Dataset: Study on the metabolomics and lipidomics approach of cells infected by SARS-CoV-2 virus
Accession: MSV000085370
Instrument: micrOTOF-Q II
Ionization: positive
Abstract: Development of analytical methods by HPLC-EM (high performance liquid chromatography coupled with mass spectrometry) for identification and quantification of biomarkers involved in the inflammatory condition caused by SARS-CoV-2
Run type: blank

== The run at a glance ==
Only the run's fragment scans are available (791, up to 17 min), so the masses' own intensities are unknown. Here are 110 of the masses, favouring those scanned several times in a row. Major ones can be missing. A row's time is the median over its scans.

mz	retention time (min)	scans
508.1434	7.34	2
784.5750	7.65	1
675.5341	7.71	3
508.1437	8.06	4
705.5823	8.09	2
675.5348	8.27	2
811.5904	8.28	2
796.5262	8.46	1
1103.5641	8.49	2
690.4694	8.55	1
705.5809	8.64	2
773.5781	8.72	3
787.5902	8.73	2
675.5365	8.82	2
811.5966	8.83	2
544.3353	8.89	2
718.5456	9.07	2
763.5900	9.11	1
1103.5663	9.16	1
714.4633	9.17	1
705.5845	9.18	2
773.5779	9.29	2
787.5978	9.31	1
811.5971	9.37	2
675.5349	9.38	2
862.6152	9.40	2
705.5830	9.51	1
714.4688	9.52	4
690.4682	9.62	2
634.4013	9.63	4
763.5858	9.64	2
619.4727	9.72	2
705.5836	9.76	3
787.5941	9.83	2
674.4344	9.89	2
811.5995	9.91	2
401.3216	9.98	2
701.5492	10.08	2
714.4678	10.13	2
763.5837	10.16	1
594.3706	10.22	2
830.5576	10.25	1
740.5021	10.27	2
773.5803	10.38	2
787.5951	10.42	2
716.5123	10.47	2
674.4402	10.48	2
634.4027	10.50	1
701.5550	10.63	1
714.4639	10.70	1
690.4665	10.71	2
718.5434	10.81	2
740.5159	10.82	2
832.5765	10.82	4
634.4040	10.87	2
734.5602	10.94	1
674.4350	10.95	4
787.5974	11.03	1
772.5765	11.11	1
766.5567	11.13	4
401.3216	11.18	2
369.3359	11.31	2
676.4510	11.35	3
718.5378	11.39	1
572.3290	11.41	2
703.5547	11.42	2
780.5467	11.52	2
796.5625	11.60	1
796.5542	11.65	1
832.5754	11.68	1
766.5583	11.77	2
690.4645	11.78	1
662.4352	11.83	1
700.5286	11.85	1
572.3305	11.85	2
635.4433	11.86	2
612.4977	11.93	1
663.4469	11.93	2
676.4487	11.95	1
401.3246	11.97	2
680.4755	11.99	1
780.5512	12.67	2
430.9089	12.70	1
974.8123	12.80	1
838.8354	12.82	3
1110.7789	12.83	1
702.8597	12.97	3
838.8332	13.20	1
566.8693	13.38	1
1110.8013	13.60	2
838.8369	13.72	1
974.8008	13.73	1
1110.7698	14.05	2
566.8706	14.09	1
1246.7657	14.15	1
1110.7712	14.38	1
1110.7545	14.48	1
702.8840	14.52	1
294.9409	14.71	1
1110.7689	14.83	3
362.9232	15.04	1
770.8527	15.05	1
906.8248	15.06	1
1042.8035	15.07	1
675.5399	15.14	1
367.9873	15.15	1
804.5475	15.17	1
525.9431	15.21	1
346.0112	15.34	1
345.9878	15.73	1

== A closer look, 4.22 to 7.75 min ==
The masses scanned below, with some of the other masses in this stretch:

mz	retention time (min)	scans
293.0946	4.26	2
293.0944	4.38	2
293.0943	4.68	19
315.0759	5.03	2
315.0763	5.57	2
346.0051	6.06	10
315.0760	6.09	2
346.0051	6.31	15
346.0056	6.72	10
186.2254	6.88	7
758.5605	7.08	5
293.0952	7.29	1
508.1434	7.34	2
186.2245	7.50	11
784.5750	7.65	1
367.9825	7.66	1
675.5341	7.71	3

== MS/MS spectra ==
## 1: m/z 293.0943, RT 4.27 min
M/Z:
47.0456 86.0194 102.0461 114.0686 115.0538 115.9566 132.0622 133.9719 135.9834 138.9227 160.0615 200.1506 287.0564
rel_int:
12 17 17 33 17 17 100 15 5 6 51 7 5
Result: Composition C10H17N2O8+; not identified further.

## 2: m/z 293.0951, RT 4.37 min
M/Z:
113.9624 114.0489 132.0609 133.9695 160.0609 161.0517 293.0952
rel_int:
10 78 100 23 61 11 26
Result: Composition C10H17N2O8+; not identified further. A better scan would help confirm this. Much of the strong signal is not assigned to this ion.

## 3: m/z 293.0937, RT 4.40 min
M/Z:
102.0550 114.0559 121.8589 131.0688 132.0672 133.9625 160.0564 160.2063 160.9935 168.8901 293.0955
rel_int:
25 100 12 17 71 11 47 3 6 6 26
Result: Best ion formula, uncertain: C10H17N2O8+. A better scan would help confirm this.

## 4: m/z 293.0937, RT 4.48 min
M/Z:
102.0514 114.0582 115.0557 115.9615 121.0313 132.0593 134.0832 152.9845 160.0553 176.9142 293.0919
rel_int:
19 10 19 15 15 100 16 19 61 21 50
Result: Tentatively EDTA, O=C(O)CN(CCN(CC(=O)O)CC(=O)O)CC(=O)O (C10H16N2O8, [M+H]+). Much of the strong signal is not assigned to this ion.

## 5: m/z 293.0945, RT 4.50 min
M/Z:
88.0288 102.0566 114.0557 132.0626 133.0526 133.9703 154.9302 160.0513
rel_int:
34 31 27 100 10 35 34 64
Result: Composition C10H17N2O8+; not identified further. A better scan would help confirm this.

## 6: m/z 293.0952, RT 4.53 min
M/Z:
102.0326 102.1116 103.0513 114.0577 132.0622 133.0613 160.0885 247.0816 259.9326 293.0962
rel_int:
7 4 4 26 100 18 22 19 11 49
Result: Composition C10H17N2O8+; not identified further. A better scan would help confirm this.

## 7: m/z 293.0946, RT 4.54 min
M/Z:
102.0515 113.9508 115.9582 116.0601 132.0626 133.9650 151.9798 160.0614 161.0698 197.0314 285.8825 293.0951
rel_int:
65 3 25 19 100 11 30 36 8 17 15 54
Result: Composition C10H17N2O8+; not identified further.

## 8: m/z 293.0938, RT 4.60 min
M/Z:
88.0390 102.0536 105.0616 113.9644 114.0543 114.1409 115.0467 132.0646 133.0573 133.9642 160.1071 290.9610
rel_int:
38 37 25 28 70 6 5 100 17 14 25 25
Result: Tentatively EDTA, O=C(O)CN(CCN(CC(=O)O)CC(=O)O)CC(=O)O (C10H16N2O8, [M+H]+). A better scan would help confirm this. Confidence 0.63.
Candidates for C10H16N2O8 [M+H]+, with the chance of each:
EDTA, O=C(O)CN(CCN(CC(=O)O)CC(=O)O)CC(=O)O (0.63)
O=COCN(CCN(CC(=O)O)CC(=O)O)CC(=O)O (0.04)
O=CC(O)N(CCN(CC(=O)O)CC(=O)O)CC(=O)O (0.04)
something else (0.29)
Peak assignments:
88.0390 C3H6NO2+
102.0536 C4H8NO2+
114.0543 C5H8NO2+
132.0646 C5H10NO3+

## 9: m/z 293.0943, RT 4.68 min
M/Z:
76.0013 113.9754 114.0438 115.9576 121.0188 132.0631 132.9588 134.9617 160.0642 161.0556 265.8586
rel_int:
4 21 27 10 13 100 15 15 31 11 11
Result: Best ion formula, uncertain: C10H17N2O8+.

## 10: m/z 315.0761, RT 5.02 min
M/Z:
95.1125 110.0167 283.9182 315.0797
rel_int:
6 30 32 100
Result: Best ion formula, uncertain: C10H16N2NaO8+. This ion alone may not settle the call.

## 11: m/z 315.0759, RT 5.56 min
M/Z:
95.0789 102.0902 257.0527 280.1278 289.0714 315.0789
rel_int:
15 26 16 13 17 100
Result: Best ion formula, uncertain: C10H16N2NaO8+. This ion alone may not settle the call.

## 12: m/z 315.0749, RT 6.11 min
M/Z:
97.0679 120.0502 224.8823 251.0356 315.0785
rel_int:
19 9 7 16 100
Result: Best ion formula, uncertain: C10H16N2NaO8+. This ion alone may not settle the call.

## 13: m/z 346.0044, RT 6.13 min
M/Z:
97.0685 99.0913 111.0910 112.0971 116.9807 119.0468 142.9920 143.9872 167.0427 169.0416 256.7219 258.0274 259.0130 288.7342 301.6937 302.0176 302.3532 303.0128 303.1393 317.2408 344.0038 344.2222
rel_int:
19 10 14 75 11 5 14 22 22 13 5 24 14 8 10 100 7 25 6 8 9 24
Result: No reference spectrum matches. No confident formula. Small ions: 111.0910 C6H11N2+, 99.0913 C5H11N2+.

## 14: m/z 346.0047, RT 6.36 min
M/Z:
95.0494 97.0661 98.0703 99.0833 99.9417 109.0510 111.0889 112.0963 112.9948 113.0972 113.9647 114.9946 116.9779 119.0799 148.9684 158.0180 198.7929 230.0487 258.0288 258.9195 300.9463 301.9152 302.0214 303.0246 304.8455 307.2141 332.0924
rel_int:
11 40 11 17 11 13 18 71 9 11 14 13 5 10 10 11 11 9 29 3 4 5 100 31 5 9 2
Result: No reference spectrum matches. No confident formula. Small ions: 119.0799 C4H11N2O2+, 95.0494 C6H7O+.

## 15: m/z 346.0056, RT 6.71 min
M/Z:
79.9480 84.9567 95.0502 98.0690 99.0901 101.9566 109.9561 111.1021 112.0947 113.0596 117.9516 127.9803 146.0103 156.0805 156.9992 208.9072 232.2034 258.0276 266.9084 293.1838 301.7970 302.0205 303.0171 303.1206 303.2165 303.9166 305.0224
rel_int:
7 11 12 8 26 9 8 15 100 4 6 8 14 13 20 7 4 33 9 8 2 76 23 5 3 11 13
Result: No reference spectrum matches. No confident formula. Small ions: 99.0901 C5H11N2+.

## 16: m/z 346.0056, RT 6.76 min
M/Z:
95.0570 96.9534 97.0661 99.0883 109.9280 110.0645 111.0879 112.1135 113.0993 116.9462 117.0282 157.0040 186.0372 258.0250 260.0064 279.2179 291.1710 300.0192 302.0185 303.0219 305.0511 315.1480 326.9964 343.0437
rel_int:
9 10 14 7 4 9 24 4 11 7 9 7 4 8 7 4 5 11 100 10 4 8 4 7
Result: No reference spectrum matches. Formula candidates: C12H13ClN3O3S2+ 0.10.

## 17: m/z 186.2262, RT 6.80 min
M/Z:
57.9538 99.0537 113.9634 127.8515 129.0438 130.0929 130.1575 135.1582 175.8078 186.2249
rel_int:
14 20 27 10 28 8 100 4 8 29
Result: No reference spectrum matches. No confident formula.

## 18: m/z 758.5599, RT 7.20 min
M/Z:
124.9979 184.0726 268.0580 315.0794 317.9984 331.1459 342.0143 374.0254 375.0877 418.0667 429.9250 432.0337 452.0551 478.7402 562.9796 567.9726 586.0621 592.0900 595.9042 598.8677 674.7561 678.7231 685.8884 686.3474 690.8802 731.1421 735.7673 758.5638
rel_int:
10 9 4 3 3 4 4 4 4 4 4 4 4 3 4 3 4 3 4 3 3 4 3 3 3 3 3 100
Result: [M+H]+ of PC 34:2, C42H80NO8P (rule-based lipid annotation).
Peak assignments:
184.0726 C5H15NO4P+
758.5638 C42H81NO8P+ (precursor)

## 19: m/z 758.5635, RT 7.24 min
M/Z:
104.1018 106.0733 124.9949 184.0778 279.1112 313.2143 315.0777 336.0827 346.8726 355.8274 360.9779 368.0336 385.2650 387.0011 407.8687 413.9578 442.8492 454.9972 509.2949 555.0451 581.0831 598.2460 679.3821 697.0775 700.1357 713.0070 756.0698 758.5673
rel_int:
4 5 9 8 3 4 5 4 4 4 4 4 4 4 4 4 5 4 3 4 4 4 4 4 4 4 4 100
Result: Best ion formula, uncertain: C42H81NO8P+.

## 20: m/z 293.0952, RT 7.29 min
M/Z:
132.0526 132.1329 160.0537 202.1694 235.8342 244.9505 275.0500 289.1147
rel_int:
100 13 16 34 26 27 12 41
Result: Composition C10H17N2O8+; not identified further. A better scan would help confirm this. Much of the strong signal is not assigned to this ion.

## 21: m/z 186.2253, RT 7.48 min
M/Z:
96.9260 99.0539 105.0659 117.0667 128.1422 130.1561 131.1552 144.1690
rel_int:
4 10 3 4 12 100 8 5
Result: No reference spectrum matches. No confident formula.

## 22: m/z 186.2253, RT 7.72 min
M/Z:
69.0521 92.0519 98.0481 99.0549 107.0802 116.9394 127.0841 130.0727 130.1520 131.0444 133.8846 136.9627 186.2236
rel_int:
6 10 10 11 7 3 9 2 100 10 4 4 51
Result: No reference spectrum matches. No confident formula.

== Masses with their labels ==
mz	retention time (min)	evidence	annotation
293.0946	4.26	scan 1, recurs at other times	probably C10H17N2O8+ (perhaps background, or a peak's tail)
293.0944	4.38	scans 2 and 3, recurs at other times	probably C10H17N2O8+ (the spectrum may be mixed) (perhaps background, or a peak's tail)
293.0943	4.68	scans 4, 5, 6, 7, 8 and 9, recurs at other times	tentatively EDTA, C10H16N2O8 [M+H]+ (the spectrum may be mixed), usually a lab contaminant (perhaps background, or a peak's tail)
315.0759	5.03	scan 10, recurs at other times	tentatively C10H16N2NaO8+ (perhaps background, or a peak's tail)
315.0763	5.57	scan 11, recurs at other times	tentatively C10H16N2NaO8+ (perhaps background, or a peak's tail)
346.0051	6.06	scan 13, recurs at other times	unlabelled (perhaps background, or a peak's tail)
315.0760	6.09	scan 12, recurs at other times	tentatively C10H16N2NaO8+ (perhaps background, or a peak's tail)
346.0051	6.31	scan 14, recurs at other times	unlabelled (perhaps background, or a peak's tail)
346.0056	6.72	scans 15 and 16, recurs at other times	unlabelled (perhaps background, or a peak's tail)
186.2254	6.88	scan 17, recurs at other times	unlabelled (perhaps background, or a peak's tail)
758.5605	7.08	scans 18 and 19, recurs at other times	PC 34:2, C42H80NO8P [M+H]+ (perhaps background, or a peak's tail)
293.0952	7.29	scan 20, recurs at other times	probably C10H17N2O8+ (the spectrum may be mixed) (perhaps background, or a peak's tail)
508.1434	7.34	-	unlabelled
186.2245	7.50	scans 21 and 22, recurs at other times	unlabelled (perhaps background, or a peak's tail)
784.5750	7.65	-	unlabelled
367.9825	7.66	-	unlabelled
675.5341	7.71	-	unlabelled